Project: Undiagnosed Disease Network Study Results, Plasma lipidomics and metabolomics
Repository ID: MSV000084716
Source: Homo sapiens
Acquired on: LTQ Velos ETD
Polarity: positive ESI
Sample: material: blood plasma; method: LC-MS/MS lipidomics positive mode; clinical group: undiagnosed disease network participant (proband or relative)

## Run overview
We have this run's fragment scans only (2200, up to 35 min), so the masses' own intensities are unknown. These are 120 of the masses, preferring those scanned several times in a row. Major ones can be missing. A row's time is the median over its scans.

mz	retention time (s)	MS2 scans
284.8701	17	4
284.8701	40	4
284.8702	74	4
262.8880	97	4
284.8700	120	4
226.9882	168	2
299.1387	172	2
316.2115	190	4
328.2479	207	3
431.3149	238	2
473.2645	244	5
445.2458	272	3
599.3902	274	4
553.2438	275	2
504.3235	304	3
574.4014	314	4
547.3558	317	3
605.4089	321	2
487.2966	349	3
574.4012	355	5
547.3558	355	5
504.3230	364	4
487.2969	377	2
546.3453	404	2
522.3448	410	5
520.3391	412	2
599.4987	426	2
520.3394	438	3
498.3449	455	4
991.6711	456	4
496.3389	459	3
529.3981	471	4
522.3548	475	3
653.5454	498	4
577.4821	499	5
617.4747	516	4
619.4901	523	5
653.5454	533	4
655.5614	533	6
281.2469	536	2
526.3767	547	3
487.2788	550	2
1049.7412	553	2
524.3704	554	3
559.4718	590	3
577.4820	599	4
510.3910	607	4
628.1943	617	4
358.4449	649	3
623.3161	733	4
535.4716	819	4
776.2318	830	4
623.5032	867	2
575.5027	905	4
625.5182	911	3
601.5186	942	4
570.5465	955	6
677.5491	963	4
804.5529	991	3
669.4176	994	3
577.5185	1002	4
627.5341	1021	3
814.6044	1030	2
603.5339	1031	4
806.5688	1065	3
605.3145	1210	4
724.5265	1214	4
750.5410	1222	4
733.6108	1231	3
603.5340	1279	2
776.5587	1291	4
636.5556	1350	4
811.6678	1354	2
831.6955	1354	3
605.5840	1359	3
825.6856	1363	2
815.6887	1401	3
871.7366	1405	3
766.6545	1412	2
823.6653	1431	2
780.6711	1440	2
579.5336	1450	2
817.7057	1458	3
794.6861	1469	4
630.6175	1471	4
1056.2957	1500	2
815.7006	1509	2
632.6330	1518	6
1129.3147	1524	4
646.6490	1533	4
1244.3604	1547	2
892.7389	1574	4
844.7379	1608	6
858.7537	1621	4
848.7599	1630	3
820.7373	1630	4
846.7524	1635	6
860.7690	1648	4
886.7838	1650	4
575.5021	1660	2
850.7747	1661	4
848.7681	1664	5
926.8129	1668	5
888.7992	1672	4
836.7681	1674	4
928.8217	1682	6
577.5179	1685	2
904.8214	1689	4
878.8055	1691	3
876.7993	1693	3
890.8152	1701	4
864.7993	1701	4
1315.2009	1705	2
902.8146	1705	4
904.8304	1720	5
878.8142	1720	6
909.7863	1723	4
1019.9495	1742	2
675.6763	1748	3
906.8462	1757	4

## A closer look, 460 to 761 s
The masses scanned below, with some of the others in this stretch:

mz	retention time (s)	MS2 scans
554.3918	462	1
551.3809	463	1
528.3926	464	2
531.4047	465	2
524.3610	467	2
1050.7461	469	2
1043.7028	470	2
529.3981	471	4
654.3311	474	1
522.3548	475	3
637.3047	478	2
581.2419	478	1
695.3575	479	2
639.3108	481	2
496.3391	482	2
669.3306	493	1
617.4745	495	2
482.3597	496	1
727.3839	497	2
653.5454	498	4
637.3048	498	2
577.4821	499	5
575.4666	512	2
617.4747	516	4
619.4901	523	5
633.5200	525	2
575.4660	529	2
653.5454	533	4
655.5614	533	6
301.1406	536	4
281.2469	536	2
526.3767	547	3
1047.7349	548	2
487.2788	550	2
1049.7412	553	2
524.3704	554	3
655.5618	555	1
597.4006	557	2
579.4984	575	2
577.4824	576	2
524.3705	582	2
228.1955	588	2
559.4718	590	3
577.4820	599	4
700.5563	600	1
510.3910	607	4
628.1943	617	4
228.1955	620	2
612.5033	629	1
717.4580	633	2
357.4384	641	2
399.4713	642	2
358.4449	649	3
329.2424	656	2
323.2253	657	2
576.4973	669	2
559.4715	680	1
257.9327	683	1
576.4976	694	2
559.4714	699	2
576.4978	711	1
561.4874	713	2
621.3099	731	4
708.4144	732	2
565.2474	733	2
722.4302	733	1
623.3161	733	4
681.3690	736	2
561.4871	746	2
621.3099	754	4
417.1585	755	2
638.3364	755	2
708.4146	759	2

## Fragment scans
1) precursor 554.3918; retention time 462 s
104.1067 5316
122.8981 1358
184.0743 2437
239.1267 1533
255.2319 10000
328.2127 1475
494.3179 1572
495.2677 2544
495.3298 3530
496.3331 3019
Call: Tentative composition C26H57N3O7P+. This scan alone may not settle the call.
Peak assignments:
- 104.1067 C5H14NO+
- 184.0743 C5H15NO4P+
- 239.1267 C11H17N3O3+•
- 255.2319 C16H31O2+

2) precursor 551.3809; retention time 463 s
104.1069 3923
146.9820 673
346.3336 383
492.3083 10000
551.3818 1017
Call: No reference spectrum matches. No formula scored well. Losses from the precursor: C3H9N to 492.3083. By mass alone: 104.1069 C5H14NO+.

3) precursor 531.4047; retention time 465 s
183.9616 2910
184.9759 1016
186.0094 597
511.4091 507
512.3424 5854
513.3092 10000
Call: Tentative composition C33H55O5+. This scan alone may not settle the call. Some main peaks are unassigned, so the spectrum may be mixed.

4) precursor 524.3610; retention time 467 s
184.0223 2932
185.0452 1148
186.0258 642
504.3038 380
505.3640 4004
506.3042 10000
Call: Composition C26H53NO7P+; not identified further. What was isolated is the M+2 isotope of that ion.

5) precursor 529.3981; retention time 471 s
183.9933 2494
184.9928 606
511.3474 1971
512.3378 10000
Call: Tentative composition C32H53N2O4+. This scan alone may not settle the call. Some main peaks are unassigned, so the spectrum may be mixed.

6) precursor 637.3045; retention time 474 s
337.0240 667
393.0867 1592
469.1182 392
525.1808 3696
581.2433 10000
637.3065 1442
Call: Tentative composition C33H51O8P2+. Another ion of the same compound would help confirm this.
Peak assignments:
- 337.0240 C11H15O8P2+
- 393.0867 C15H23O8P2+
- 525.1808 C25H35O8P2+
- 581.2433 C29H43O8P2+ loss of C4H8
- 637.3065 C33H51O8P2+ (precursor)

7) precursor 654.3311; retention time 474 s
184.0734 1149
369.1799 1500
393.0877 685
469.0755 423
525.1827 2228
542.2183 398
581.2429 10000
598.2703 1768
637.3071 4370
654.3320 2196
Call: Tentative composition C33H54NO8P2+.
Peak assignments:
- 184.0734 C5H15NO4P+
- 393.0877 C15H23O8P2+
- 525.1827 C25H35O8P2+
- 581.2429 C29H43O8P2+ loss of C4H11N
- 598.2703 C29H46NO8P2+ loss of C4H8
- 637.3071 C33H51O8P2+ loss of NH3
- 654.3320 C33H54NO8P2+ (precursor)
Possible structures for C33H50O8P2 [M+NH4]+ (probability):
- CC(C)(C)c1ccc(OP2(=O)OCC3(CO2)COP(=O)(Oc2ccc(C(C)(C)C)cc2C(C)(C)C)OC3)c(C(C)(C)C)c1 (0.33)
- other (0.67)

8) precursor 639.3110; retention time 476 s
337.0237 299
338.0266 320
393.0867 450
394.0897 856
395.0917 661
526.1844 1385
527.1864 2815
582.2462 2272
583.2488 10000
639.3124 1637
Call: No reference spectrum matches. Tentative formulas, best first: C31H47N2O12+, score 0.18. Losses from the precursor: C4H8 to 583.2488.

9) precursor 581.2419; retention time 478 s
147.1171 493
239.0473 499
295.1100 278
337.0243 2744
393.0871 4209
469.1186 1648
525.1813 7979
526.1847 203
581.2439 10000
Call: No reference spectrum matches. Tentative formulas, best first: C29H43O8P2+, score 0.14. Losses from the precursor: C4H8 to 525.1813. By mass alone: 147.1171 C11H15+.

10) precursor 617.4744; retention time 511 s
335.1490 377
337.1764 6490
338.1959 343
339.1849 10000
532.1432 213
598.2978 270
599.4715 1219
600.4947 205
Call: Tentative composition C36H66NaO6+. This scan alone may not settle the call.

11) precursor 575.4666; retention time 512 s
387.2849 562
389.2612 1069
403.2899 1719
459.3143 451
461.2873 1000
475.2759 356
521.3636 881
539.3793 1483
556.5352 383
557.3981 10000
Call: Composition C36H63O5+; not identified further. This scan alone may not settle the call. Some main peaks are unassigned, so the spectrum may be mixed.

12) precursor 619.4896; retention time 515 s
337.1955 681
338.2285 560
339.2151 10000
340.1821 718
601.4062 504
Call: Tentative composition C36H68NaO6+. This scan alone may not settle the call.
Peak assignments:
- 339.2151 C17H32NaO5+

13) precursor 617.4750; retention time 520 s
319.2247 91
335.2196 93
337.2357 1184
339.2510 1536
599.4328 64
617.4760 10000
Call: Tentative composition C36H66NaO6+.
Peak assignments:
- 319.2247 C18H32NaO3+
- 335.2196 C18H32NaO4+
- 337.2357 C18H34NaO4+
- 339.2510 C18H36NaO4+
- 617.4760 C36H66NaO6+ (precursor)

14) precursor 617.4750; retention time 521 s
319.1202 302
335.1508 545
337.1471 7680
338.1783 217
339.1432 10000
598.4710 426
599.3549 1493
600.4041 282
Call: Tentative composition C36H66NaO6+. This scan alone may not settle the call. Some main peaks are unassigned, so the spectrum may be mixed.

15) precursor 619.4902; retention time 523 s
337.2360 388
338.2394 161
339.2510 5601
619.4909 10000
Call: Tentative composition C36H68NaO6+.
Peak assignments:
- 337.2360 C18H34NaO4+
- 339.2510 C18H36NaO4+
- 619.4909 C36H68NaO6+ (precursor)

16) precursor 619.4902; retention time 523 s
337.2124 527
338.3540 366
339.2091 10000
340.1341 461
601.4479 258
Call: Tentative composition C36H68NaO6+.

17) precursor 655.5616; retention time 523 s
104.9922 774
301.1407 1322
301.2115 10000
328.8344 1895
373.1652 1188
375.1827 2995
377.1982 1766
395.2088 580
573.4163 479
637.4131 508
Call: Tentative composition C38H75N2O6+. This scan alone may not settle the call.
Peak assignments:
- 301.2115 C15H29N2O4+

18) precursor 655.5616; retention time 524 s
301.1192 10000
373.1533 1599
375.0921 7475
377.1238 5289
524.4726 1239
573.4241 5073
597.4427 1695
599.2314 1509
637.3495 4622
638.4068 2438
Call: Tentative composition C38H75N2O6+. This scan alone may not settle the call.

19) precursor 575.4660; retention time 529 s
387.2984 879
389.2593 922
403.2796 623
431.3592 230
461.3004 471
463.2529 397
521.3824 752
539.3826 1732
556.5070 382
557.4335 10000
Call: Composition C36H63O5+; not identified further. This scan alone may not settle the call. Some main peaks are unassigned, so the spectrum may be mixed.

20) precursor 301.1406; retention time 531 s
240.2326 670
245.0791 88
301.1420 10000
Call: Composition C16H22NaO4+; not identified further. This scan alone may not settle the call.

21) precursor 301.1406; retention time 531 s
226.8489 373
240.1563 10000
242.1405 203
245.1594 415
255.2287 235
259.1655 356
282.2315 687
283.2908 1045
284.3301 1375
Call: Composition C16H22NaO4+; not identified further. This scan alone may not settle the call. Some main peaks are unassigned, so the spectrum may be mixed.

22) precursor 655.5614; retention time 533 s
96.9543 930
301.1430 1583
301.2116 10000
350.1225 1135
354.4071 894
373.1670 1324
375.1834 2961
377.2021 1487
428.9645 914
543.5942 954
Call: Tentative composition C38H75N2O6+. This scan alone may not settle the call.
Peak assignments:
- 301.2116 C15H29N2O4+

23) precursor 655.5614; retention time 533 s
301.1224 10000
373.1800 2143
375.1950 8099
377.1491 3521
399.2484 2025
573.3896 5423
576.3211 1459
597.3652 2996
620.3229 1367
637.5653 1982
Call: Tentative composition C38H75N2O6+. This scan alone may not settle the call.

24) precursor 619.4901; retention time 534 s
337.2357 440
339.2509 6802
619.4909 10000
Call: Tentative composition C36H68NaO6+. This scan alone may not settle the call.
Peak assignments:
- 337.2357 C18H34NaO4+
- 339.2509 C18H36NaO4+
- 619.4909 C36H68NaO6+ (precursor)

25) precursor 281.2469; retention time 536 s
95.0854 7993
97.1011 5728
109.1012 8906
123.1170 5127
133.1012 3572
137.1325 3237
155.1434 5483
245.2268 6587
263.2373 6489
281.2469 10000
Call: Composition C18H33O2+; not identified further. Class: Fatty Acyls.
Peak assignments:
- 95.0854 C7H11+
- 97.1011 C7H13+
- 109.1012 C8H13+
- 123.1170 C9H15+
- 133.1012 C10H13+
- 137.1325 C10H17+
- 155.1434 C10H19O+
- 245.2268 C18H29+ loss of 2 H2O
- 263.2373 C18H31O+ loss of H2O
- 281.2469 C18H33O2+ (precursor)

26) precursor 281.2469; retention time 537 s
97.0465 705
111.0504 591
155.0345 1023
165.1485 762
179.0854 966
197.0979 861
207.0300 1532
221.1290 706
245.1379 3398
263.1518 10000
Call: Composition C18H33O2+; not identified further. This scan alone may not settle the call. Some main peaks are unassigned, so the spectrum may be mixed.

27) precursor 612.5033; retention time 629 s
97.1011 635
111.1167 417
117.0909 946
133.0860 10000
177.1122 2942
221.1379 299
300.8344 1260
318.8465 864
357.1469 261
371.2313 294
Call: Ion C32H70NO9+, likely [M+NH4]+ of C32H66O9; structure open. Class: Organooxygen compounds.
Peak assignments:
- 97.1011 C7H13+
- 111.1167 C8H15+
- 117.0909 C6H13O2+
Possible structures for C32H66O9 [M+NH4]+ (probability):
- CCCCCCCCCCCCCCCCOCCOCCOCCOCCOCCOCCOCCOCCO (0.50)
- other (0.50)

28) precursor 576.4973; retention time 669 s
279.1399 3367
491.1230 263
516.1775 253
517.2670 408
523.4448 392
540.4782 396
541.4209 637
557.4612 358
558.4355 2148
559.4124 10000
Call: Tentative composition C36H66NO4+. This scan alone may not settle the call. Some main peaks are unassigned, so the spectrum may be mixed.

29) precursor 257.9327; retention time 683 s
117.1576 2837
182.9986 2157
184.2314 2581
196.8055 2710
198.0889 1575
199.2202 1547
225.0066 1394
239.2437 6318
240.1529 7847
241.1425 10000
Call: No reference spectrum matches. No formula scored well.

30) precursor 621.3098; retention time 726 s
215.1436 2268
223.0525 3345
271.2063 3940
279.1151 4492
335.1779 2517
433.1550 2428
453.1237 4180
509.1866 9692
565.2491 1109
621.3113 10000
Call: Ion C33H51O7P2+, likely [M+H]+ of C33H50O7P2; structure open. Class: Benzene and substituted derivatives.
Peak assignments:
- 215.1436 C15H19O+
- 223.0525 C11H12O3P+
- 271.2063 C19H27O+
- 279.1151 C15H20O3P+
- 335.1779 C19H28O3P+
- 433.1550 C19H31O7P2+
- 453.1237 C21H27O7P2+
- 509.1866 C25H35O7P2+
- 565.2491 C29H43O7P2+ loss of C4H8
- 621.3113 C33H51O7P2+ (precursor)

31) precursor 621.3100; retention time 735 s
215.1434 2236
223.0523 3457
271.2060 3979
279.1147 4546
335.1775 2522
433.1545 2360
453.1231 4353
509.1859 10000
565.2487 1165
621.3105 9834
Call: Ion C33H51O7P2+, likely [M+H]+ of C33H50O7P2; structure open. Class: Benzene and substituted derivatives.
Peak assignments:
- 215.1434 C15H19O+
- 223.0523 C11H12O3P+
- 271.2060 C19H27O+
- 279.1147 C15H20O3P+
- 335.1775 C19H28O3P+
- 433.1545 C19H31O7P2+
- 453.1231 C21H27O7P2+
- 509.1859 C25H35O7P2+
- 565.2487 C29H43O7P2+ loss of C4H8
- 621.3105 C33H51O7P2+ (precursor)

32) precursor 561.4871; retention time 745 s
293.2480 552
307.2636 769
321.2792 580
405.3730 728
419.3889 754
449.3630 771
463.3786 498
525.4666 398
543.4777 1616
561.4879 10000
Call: Composition C36H65O4+; not identified further. Class: Fatty Acyls.
Peak assignments:
- 293.2480 C19H33O2+
- 307.2636 C20H35O2+
- 321.2792 C21H37O2+
- 405.3730 C27H49O2+
- 419.3889 C28H51O2+
- 449.3630 C28H49O4+
- 463.3786 C29H51O4+ loss of C7H14
- 525.4666 C36H61O2+ loss of 2 H2O
- 543.4777 C36H63O3+ loss of H2O
- 561.4879 C36H65O4+ (precursor)

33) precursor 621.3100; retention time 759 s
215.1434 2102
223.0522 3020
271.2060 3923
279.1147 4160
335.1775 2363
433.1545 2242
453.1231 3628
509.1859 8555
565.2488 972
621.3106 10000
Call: Ion C33H51O7P2+, likely [M+H]+ of C33H50O7P2; structure open.
Peak assignments:
- 215.1434 C15H19O+
- 223.0522 C11H12O3P+
- 271.2060 C19H27O+
- 279.1147 C15H20O3P+
- 335.1775 C19H28O3P+
- 433.1545 C19H31O7P2+
- 453.1231 C21H27O7P2+
- 509.1859 C25H35O7P2+
- 565.2488 C29H43O7P2+ loss of C4H8
- 621.3106 C33H51O7P2+ (precursor)

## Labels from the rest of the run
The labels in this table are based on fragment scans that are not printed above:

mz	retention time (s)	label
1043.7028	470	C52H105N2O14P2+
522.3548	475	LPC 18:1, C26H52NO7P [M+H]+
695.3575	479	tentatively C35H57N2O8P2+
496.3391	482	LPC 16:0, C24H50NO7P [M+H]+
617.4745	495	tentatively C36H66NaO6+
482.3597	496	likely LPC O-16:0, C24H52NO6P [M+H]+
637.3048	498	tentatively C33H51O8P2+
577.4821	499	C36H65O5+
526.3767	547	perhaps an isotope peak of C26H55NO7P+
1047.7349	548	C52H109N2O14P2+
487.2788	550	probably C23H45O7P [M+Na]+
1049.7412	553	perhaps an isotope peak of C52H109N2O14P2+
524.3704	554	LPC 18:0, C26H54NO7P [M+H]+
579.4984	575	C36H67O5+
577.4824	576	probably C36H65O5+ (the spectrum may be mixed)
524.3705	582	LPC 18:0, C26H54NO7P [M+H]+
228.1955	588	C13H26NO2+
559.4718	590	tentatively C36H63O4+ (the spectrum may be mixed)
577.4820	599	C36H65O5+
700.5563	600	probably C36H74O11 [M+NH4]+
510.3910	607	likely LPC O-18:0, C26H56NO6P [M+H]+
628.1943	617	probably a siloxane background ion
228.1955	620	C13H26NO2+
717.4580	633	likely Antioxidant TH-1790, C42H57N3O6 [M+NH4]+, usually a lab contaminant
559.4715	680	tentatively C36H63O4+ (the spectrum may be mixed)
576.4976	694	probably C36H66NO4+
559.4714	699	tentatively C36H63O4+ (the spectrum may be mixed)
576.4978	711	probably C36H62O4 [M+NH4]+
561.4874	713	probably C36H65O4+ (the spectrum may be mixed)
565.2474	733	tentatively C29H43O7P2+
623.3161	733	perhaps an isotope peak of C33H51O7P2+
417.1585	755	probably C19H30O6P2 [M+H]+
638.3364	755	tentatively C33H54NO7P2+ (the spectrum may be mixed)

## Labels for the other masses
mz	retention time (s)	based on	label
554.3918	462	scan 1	tentatively C26H57N3O7P+
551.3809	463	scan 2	unlabelled
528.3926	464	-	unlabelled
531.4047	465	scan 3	tentatively C33H55O5+ (the spectrum may be mixed)
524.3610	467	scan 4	perhaps an isotope peak of C26H53NO7P+
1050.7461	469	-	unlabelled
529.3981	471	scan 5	tentatively C32H53N2O4+ (the spectrum may be mixed)
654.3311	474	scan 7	tentatively C33H54NO8P2+
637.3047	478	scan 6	tentatively C33H51O8P2+
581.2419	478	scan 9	unlabelled
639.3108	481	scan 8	unlabelled
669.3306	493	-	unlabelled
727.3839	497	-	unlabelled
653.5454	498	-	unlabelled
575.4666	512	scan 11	probably C36H63O5+ (the spectrum may be mixed)
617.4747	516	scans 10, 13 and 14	tentatively C36H66NaO6+
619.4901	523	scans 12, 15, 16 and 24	tentatively C36H68NaO6+
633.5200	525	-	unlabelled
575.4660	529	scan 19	probably C36H63O5+ (the spectrum may be mixed)
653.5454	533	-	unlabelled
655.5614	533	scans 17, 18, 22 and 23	tentatively C38H75N2O6+
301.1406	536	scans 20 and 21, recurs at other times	probably C16H22NaO4+ (perhaps background, or a peak's tail)
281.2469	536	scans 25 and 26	C18H33O2+
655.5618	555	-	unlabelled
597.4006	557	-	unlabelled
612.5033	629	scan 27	probably C32H66O9 [M+NH4]+
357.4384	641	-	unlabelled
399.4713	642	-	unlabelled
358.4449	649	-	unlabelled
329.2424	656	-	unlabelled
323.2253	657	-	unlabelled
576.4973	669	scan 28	tentatively C36H66NO4+ (the spectrum may be mixed)
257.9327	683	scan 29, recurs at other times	unlabelled (perhaps background, or a peak's tail)
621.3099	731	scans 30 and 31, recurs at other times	probably C33H50O7P2 [M+H]+ (perhaps background, or a peak's tail)
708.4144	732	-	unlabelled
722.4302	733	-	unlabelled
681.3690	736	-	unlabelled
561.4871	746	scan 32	C36H65O4+
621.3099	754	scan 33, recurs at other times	probably C33H50O7P2 [M+H]+ (perhaps background, or a peak's tail)
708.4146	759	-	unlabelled